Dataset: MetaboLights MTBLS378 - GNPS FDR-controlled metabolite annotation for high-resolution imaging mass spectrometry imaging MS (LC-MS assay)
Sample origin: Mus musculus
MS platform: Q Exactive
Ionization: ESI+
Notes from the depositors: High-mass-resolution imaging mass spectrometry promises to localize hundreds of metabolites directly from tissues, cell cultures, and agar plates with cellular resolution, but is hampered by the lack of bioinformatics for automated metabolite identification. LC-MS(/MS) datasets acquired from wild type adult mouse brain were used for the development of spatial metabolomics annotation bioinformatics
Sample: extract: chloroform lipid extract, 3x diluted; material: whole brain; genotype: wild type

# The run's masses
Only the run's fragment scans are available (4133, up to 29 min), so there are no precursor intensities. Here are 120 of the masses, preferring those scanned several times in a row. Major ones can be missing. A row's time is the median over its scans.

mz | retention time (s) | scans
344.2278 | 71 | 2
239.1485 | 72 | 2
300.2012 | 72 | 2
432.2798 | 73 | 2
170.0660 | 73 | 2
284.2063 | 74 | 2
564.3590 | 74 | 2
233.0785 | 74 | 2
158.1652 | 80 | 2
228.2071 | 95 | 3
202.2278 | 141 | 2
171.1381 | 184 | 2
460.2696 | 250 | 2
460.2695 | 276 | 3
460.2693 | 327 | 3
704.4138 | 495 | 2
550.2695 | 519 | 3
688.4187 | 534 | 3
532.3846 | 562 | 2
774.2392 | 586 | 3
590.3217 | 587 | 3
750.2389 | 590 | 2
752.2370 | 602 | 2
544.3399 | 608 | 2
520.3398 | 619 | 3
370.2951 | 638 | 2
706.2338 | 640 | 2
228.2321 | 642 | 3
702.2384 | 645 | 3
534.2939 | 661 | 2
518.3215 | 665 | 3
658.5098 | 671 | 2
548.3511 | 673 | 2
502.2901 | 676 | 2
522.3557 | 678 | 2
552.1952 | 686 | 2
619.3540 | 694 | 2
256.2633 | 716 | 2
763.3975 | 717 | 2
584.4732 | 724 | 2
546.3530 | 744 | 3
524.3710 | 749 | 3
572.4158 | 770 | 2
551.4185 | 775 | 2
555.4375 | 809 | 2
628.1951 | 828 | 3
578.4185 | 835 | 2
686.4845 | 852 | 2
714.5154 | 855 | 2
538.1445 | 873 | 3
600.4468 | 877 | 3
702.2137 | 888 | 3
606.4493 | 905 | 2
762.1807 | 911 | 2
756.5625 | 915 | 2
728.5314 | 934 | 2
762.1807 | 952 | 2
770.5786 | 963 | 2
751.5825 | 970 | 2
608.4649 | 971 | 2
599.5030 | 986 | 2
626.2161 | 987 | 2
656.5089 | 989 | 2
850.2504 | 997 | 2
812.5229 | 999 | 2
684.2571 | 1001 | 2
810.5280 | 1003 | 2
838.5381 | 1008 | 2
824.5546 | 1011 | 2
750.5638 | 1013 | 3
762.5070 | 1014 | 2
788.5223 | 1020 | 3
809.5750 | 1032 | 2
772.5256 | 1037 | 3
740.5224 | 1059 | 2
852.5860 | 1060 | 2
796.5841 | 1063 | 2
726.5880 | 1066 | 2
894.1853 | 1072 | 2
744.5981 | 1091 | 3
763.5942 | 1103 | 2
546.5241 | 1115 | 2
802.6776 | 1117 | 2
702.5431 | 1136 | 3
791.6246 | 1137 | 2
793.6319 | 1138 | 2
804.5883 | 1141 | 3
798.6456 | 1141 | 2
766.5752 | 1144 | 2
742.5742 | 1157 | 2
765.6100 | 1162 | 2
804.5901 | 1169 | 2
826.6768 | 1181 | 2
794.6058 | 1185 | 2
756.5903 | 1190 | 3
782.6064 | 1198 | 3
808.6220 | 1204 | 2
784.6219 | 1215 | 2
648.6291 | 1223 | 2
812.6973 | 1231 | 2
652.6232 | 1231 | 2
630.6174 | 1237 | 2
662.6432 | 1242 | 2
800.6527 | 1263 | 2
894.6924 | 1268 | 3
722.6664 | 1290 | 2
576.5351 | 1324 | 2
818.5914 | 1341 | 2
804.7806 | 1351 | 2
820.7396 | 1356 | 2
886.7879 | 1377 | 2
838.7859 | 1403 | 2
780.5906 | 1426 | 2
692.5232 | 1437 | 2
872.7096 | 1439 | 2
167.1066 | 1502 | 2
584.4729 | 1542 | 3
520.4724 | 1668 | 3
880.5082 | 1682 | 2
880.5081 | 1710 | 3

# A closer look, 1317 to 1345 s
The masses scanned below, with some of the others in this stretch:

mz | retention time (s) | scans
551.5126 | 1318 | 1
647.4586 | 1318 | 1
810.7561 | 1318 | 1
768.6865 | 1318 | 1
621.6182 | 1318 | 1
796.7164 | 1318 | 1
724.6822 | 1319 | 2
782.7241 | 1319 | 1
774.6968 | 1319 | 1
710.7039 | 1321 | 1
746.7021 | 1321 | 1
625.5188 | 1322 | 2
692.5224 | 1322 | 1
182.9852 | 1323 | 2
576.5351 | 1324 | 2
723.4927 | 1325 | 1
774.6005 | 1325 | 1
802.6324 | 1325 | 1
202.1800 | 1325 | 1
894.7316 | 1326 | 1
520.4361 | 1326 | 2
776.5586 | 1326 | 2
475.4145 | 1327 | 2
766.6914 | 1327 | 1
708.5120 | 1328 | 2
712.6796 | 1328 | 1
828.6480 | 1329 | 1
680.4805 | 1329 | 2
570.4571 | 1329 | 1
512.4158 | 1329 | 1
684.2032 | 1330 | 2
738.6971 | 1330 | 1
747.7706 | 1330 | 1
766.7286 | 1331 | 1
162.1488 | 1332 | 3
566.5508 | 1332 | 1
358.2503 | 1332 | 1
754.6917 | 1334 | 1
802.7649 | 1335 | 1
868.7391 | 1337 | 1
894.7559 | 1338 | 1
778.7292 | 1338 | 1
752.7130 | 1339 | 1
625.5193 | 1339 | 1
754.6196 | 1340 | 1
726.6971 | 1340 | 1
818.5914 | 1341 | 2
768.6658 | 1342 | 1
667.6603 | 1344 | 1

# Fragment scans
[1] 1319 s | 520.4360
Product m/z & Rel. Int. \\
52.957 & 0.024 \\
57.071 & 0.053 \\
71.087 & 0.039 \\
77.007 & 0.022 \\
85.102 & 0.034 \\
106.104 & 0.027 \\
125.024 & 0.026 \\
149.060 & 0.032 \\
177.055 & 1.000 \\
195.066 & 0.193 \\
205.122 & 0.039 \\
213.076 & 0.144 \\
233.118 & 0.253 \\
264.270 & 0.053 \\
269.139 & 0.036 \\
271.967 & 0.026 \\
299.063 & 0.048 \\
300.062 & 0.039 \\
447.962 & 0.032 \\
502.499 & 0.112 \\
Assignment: Ion C32H58NO4+, likely [M+NH4]+ of C32H54O4; structure open.
Assigned peaks:
233.118 C14H17O3+
195.066 C10H11O4+
177.055 C10H9O3+
57.071 C4H9+

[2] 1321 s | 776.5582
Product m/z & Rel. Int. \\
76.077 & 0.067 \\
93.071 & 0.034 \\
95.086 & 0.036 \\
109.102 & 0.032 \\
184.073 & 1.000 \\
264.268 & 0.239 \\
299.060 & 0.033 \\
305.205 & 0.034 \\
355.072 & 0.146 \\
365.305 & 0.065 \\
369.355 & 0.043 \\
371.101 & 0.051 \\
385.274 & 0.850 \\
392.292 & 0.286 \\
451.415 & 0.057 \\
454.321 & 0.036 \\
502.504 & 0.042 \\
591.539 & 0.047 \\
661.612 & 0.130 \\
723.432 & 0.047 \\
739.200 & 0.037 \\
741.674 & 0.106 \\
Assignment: Ion formula C45H79NO7P+; adduct and structure open.
Assigned peaks:
451.415 C29H55O3+
392.292 C20H43NO4P+
385.274 C25H37O3+
365.305 C23H41O3+
264.268 C18H34N+
76.077 C3H10NO+

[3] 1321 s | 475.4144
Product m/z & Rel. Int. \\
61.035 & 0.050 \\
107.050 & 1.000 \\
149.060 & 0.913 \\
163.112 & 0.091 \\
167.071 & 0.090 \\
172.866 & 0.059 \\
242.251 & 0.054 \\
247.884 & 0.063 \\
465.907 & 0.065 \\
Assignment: Likely octadecyl 3-(3-tert-butyl-4-hydroxyphenyl)propanoate, CCCCCCCCCCCCCCCCCCOC(=O)CCc1ccc(O)c(C(C)(C)C)c1 or a close isomer (C31H54O3, [M+H]+).
Assigned peaks:
167.071 C9H11O3+
163.112 C11H15O+
149.060 C9H9O2+
107.050 C7H7O+

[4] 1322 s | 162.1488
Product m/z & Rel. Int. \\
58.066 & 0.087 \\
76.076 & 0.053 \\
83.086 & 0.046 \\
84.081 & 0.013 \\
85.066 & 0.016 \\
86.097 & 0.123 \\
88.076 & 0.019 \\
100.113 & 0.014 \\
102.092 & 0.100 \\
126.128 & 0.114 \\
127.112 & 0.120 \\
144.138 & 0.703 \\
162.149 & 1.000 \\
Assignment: Ion formula C8H20NO2+; adduct and structure open.
Assigned peaks:
162.149 C8H20NO2+ (precursor)
144.138 C8H18NO+ (H2O lost)
127.112 C8H15O+ (H2O + NH3 lost)
126.128 C8H16N+ (2 H2O lost)
102.092 C5H12NO+ (C3H8O lost)
86.097 C5H12N+ (C3H8O2 lost)
83.086 C6H11+
76.076 C3H10NO+ (C5H10O lost)
58.066 C3H8N+

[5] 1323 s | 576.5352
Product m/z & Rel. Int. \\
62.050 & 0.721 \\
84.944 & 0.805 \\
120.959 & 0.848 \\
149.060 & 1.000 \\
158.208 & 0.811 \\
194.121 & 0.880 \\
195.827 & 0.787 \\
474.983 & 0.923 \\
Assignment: Tentative composition C37H70NO3+. This scan alone may not settle the call.

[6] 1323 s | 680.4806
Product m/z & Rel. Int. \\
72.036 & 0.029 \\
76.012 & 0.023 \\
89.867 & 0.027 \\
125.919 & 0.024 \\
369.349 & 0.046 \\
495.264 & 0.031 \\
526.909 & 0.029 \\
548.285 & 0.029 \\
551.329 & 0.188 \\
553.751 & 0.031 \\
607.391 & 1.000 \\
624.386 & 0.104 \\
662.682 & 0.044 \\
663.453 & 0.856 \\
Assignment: [M+NH4]+ of C42H63O4P; best candidate, uncertain: Tris(2,4-di-tert-butylphenyl)phosphate, CC(C)(C)c1ccc(OP(=O)(Oc2ccc(C(C)(C)C)cc2C(C)(C)C)Oc2ccc(C(C)(C)C)cc2C(C)(C)C)c(C(C)(C)C)c1. This scan alone may not settle the call.
Chance of each structure for C42H63O4P [M+NH4]+:
Tris(2,4-di-tert-butylphenyl)phosphate, CC(C)(C)c1ccc(OP(=O)(Oc2ccc(C(C)(C)C)cc2C(C)(C)C)Oc2ccc(C(C)(C)C)cc2C(C)(C)C)c(C(C)(C)C)c1: 0.69
not listed: 0.31
Assigned peaks:
663.453 C42H64O4P+ (NH3 lost)
607.391 C38H56O4P+ (C4H11N lost)
551.329 C34H48O4P+

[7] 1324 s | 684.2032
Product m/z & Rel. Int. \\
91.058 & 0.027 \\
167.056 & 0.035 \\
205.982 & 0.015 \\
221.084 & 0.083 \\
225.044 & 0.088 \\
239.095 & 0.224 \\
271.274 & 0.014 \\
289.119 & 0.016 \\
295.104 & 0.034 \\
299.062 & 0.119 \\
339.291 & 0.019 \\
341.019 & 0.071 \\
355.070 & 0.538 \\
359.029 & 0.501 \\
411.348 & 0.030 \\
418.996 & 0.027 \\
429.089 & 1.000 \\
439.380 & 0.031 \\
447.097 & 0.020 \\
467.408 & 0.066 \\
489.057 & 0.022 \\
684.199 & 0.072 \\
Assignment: Likely siloxane background ion.

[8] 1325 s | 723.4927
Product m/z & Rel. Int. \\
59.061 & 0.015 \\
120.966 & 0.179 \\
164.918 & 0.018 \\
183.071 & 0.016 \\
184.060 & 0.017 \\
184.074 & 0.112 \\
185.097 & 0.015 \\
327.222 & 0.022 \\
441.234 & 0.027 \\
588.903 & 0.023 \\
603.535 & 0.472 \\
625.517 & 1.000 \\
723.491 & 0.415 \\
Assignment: Ion C39H73NaO8P+, likely [M+Na]+ of C39H73O8P; structure open.
Assigned peaks:
723.491 C39H73NaO8P+ (precursor)
625.517 C39H70NaO4+ (H3PO4 lost)
603.535 C37H72NaO4+

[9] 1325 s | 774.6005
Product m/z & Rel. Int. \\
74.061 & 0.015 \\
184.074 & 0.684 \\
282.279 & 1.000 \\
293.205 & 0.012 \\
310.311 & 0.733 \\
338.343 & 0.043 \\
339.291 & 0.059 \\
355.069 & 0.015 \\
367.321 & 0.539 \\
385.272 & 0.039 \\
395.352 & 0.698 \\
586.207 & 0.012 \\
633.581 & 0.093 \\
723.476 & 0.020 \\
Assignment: Ion formula C43H85NO8P+; adduct and structure open. Likely class: Glycerophospholipids.
Assigned peaks:
633.581 C41H77O4+
395.352 C25H47O3+
367.321 C23H43O3+
339.291 C21H39O3+
338.343 C22H44NO+
310.311 C20H40NO+
282.279 C18H36NO+

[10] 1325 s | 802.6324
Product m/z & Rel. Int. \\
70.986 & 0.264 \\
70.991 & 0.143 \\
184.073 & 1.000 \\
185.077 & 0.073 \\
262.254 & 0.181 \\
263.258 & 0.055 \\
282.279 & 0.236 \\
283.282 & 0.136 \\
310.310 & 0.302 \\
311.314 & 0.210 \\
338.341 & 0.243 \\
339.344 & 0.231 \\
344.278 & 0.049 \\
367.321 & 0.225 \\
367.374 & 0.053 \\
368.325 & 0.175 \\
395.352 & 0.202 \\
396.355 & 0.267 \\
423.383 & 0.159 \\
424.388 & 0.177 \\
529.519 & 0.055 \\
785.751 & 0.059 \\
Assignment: phosphatidylcholine; PC 37:1; C45H88NO8P; [M+H]+.
Assigned peaks:
529.519 C33H69O4+
423.383 C27H51O3+
395.352 C25H47O3+
367.321 C23H43O3+
338.341 C22H44NO+
310.310 C20H40NO+
282.279 C18H36NO+
262.254 C18H32N+

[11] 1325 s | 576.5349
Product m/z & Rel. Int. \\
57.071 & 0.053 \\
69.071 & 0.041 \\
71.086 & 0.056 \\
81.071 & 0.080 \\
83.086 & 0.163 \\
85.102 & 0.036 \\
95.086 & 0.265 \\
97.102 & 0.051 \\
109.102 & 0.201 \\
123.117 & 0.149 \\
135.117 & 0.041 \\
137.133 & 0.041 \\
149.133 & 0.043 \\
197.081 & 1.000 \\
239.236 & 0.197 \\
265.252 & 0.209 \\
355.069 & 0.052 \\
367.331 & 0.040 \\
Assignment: Tentative composition C37H70NO3+.
Assigned peaks:
265.252 C18H33O+
239.236 C16H31O+
149.133 C11H17+
137.133 C10H17+
135.117 C10H15+
123.117 C9H15+
109.102 C8H13+
97.102 C7H13+
95.086 C7H11+
83.086 C6H11+
81.071 C6H9+
71.086 C5H11+
69.071 C5H9+
57.071 C4H9+

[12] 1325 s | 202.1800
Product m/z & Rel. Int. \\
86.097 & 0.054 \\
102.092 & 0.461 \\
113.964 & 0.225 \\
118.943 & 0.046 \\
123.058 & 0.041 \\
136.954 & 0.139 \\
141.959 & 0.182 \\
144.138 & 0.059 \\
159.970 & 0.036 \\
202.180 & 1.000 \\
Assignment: Ion formula C11H24NO2+; adduct and structure open.
Chance of each structure:
Cyclohexyl isovalerate, CC(C)CC(=O)OC1CCCCC1 as [M+NH4]+: 0.18
4-Hydroxy-1-(2-hydroxyethyl)-2,2,6,6-tetramethylpiperidine, CC1(C)CC(O)CC(C)(C)N1CCO as [M+H]+: 0.04
2-Hexenyl 2-methylbutyrate, CCCC=CCOC(=O)C(C)CC as [M+NH4]+: 0.03
not listed: 0.75
Assigned peaks:
202.180 C11H24NO2+ (precursor)
144.138 C8H18NO+ (C3H6O lost)
102.092 C5H12NO+
86.097 C5H12N+

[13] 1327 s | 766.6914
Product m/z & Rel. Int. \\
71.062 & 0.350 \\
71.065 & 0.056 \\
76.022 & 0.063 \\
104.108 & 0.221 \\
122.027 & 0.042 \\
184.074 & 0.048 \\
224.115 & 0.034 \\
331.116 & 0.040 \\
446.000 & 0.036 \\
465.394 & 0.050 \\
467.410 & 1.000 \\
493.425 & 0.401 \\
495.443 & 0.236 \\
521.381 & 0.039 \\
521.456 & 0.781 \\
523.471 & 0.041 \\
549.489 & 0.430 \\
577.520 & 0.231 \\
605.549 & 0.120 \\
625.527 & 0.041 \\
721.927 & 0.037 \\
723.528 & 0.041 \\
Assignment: Ion formula C47H92NO6+; adduct and structure open. Likely class: Glycerolipids.
Assigned peaks:
605.549 C39H73O4+
577.520 C37H69O4+
549.489 C35H65O4+
523.471 C33H63O4+
521.456 C33H61O4+
495.443 C31H59O4+
493.425 C31H57O4+
467.410 C29H55O4+
465.394 C29H53O4+

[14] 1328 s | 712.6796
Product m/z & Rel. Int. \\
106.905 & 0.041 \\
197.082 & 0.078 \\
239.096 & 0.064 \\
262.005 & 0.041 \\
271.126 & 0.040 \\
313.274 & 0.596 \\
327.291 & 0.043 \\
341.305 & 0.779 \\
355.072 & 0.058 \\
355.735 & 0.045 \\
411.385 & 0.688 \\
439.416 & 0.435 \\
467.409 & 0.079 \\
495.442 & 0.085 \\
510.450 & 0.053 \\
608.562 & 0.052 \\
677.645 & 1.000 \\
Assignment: Level 3: DG 41:0 | C44H86O5 | [M+NH4]+.
Assigned peaks:
677.645 C44H85O4+ (H2O + NH3 lost)
439.416 C28H55O3+
411.385 C26H51O3+
341.305 C21H41O3+
313.274 C19H37O3+

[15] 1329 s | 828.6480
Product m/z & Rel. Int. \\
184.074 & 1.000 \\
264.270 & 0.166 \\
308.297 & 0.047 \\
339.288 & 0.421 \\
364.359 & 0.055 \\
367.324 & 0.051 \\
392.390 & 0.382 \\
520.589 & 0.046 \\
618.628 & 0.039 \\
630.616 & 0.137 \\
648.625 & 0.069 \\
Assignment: Ion formula C47H91NO8P+; adduct and structure open. Likely class: Glycerophospholipids.
Assigned peaks:
392.390 C26H50NO+
364.359 C24H46NO+
339.288 C21H39O3+
264.270 C18H34N+

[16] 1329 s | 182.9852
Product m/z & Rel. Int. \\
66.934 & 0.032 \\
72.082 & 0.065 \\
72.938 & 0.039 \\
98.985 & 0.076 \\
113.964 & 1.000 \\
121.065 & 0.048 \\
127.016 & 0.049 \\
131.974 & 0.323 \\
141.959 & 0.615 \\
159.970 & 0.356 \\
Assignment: Likely inorganic or metal-containing ion.

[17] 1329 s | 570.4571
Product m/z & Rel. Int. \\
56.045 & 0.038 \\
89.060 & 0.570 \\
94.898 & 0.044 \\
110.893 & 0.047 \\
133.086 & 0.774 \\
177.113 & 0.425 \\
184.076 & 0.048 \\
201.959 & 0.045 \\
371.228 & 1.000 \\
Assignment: Ion C29H64NO9+, likely [M+NH4]+ of C29H60O9; structure open.
Chance of each structure for C29H60O9 [M+NH4]+:
CCCCCCCCCCCC(C)OCCOCCOCCOCCOCCOCCOCCOCCO: 0.23
CCCCCCCCCCCCCOCCOCCOCCOCCOCCOCCOCCOCCO: 0.06
CCCCCCC(CCCCCC)OCCOCCOCCOCCOCCOCCOCCOCCO (in silico): 0.03
not listed: 0.68
Assigned peaks:
371.228 C16H35O9+
177.113 C8H17O4+
133.086 C6H13O3+
89.060 C4H9O2+

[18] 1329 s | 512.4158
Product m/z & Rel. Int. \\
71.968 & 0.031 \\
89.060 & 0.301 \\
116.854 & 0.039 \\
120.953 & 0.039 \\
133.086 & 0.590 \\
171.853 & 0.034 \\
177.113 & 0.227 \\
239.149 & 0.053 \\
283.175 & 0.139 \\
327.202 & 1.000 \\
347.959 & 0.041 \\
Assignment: Ion C26H58NO8+, likely [M+NH4]+ of C26H54O8; structure open.
Chance of each structure for C26H54O8 [M+NH4]+:
Dodecylheptaglycol, CCCCCCCCCCCCOCCOCCOCCOCCOCCOCCOCCO: 0.18
CCCCCCCCCCC(C)OCCOCCOCCOCCOCCOCCOCCO (in silico): 0.07
CCCCCCCC(CCCC)OCCOCCOCCOCCOCCOCCOCCO: 0.06
not listed: 0.69
Assigned peaks:
327.202 C14H31O8+
283.175 C12H27O7+
239.149 C10H23O6+
177.113 C8H17O4+
133.086 C6H13O3+
89.060 C4H9O2+

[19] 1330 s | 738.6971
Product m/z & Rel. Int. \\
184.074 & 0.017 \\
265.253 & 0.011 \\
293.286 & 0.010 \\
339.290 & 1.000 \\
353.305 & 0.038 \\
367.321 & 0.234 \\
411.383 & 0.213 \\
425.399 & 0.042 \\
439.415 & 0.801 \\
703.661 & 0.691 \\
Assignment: Level 3: DG 18:1_25:0 | C46H88O5 | [M+NH4]+.
Assigned peaks:
703.661 C46H87O4+ (H2O + NH3 lost)
439.415 C28H55O3+
425.399 C27H53O3+
411.383 C26H51O3+
367.321 C23H43O3+
339.290 C21H39O3+

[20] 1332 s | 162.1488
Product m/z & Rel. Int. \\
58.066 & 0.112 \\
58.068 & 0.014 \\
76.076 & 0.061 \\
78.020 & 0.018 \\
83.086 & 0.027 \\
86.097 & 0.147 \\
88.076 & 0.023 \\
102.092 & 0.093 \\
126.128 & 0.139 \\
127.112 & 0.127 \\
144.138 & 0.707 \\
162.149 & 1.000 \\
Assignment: Ion formula C8H20NO2+; adduct and structure open.
Assigned peaks:
162.149 C8H20NO2+ (precursor)
144.138 C8H18NO+ (H2O lost)
127.112 C8H15O+ (H2O + NH3 lost)
126.128 C8H16N+ (2 H2O lost)
102.092 C5H12NO+ (C3H8O lost)
86.097 C5H12N+ (C3H8O2 lost)
76.076 C3H10NO+ (C5H10O lost)

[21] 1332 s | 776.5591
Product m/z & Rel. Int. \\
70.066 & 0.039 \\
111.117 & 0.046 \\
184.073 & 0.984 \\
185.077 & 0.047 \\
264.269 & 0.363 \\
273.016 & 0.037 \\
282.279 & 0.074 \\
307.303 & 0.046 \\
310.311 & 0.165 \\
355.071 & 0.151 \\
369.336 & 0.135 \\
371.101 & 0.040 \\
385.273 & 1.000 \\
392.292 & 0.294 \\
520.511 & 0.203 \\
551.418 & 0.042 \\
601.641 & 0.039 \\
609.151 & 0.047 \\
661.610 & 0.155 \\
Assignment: Ion formula C45H79NO7P+; adduct and structure open.
Assigned peaks:
520.511 C34H66NO2+
392.292 C20H43NO4P+
385.273 C25H37O3+
369.336 C23H45O3+
310.311 C20H40NO+
282.279 C18H36NO+
264.269 C18H34N+
111.117 C8H15+

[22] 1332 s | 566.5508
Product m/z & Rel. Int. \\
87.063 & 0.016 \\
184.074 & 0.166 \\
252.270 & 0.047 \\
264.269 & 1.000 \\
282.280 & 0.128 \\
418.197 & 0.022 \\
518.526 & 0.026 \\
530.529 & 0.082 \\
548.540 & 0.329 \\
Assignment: ceramide; Cer 18:1;O2/18:0; C36H71NO3; [M+H]+. Double-bond positions are not determined.
Assigned peaks:
548.540 C36H70NO2+ (H2O lost)
530.529 C36H68NO+ (2 H2O lost)
282.280 C18H36NO+
264.269 C18H34N+
252.270 C17H34N+

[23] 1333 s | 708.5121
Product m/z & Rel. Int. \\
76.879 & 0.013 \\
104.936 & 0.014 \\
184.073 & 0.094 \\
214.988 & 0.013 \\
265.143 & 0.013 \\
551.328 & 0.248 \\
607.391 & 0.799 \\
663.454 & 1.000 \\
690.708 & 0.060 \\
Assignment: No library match. Candidate ion formulas, none certain: C44H71NO4P+, score 0.14. Mass differences fit C2H7N to 663.454.

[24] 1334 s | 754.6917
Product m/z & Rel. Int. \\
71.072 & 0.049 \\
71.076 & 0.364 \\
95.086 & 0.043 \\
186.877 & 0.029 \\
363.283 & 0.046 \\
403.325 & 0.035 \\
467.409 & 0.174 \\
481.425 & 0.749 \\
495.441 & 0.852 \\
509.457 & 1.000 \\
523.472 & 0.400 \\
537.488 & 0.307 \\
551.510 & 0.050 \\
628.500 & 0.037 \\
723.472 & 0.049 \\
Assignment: Lipid: TG 43:0 (C46H88O6, [M+NH4]+). Sum composition; the individual chains are not resolved.
Assigned peaks:
537.488 C34H65O4+
523.472 C33H63O4+
509.457 C32H61O4+
495.441 C31H59O4+
481.425 C30H57O4+
467.409 C29H55O4+
95.086 C7H11+

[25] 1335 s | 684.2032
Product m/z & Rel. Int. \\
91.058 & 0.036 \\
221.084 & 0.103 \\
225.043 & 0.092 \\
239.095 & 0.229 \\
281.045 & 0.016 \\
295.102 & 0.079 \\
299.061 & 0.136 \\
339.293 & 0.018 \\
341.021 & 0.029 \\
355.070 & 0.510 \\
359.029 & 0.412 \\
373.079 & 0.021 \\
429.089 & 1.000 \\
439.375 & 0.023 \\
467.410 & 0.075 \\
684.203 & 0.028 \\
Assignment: Likely siloxane background ion.

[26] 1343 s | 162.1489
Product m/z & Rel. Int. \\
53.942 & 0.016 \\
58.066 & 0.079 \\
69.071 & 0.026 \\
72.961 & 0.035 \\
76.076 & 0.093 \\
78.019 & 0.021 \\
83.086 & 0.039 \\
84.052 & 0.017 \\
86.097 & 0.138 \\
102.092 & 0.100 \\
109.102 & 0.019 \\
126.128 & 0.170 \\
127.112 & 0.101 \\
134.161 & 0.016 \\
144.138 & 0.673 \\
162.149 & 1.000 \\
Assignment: Ion formula C8H20NO2+; adduct and structure open.
Assigned peaks:
162.149 C8H20NO2+ (precursor)
144.138 C8H18NO+ (H2O lost)
127.112 C8H15O+ (H2O + NH3 lost)
126.128 C8H16N+ (2 H2O lost)
102.092 C5H12NO+ (C3H8O lost)
86.097 C5H12N+ (C3H8O2 lost)
83.086 C6H11+
76.076 C3H10NO+ (C5H10O lost)
58.066 C3H8N+

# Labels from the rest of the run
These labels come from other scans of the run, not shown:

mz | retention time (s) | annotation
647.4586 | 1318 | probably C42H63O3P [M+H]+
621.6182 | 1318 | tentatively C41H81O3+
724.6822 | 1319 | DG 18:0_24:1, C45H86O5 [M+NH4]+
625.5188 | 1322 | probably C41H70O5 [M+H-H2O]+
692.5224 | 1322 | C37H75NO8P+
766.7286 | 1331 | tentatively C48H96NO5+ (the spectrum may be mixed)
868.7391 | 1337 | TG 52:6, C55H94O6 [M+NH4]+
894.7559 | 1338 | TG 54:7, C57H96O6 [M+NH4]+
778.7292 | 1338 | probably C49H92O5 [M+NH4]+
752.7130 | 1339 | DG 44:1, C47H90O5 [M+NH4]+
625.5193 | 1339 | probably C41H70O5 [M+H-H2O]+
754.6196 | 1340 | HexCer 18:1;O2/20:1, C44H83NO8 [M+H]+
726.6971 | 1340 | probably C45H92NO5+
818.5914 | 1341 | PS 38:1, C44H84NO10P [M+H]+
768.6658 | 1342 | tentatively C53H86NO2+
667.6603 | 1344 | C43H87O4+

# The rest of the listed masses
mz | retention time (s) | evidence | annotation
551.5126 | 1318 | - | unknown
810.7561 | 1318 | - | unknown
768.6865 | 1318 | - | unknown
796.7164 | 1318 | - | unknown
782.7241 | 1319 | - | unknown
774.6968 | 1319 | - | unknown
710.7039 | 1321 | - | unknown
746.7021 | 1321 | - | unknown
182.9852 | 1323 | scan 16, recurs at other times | probably an inorganic or metal-containing ion (perhaps background, or a peak's tail)
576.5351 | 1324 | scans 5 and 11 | tentatively C37H70NO3+
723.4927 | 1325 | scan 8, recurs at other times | probably C39H73O8P [M+Na]+ (perhaps background, or a peak's tail)
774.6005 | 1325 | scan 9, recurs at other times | C43H85NO8P+ (perhaps background, or a peak's tail)
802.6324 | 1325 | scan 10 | PC 37:1, C45H88NO8P [M+H]+
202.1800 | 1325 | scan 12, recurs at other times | C11H24NO2+ (perhaps background, or a peak's tail)
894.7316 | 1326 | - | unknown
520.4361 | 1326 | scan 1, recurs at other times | probably C32H54O4 [M+NH4]+ (perhaps background, or a peak's tail)
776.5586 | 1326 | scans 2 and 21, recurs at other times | C45H79NO7P+ (perhaps background, or a peak's tail)
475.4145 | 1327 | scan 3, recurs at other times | likely octadecyl 3-(3-tert-butyl-4-hydroxyphenyl)propanoate or an isomer, C31H54O3 [M+H]+, usually a lab contaminant (perhaps background, or a peak's tail)
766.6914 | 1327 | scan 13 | C47H92NO6+
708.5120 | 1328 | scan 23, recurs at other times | unknown (perhaps background, or a peak's tail)
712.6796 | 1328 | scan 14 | DG 41:0, C44H86O5 [M+NH4]+
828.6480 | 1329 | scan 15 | C47H91NO8P+
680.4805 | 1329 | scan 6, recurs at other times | tentatively Tris(2,4-di-tert-butylphenyl)phosphate, C42H63O4P [M+NH4]+, usually a lab contaminant (perhaps background, or a peak's tail)
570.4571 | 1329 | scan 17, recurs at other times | probably C29H60O9 [M+NH4]+ (perhaps background, or a peak's tail)
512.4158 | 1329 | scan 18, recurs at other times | probably C26H54O8 [M+NH4]+ (perhaps background, or a peak's tail)
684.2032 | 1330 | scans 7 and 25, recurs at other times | probably a siloxane background ion (perhaps background, or a peak's tail)
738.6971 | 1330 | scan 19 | DG 18:1_25:0, C46H88O5 [M+NH4]+
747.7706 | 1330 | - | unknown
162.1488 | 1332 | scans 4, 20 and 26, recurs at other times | C8H20NO2+ (perhaps background, or a peak's tail)
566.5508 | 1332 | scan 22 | Cer 18:1;O2/18:0, C36H71NO3 [M+H]+
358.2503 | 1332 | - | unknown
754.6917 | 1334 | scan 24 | TG 43:0, C46H88O6 [M+NH4]+
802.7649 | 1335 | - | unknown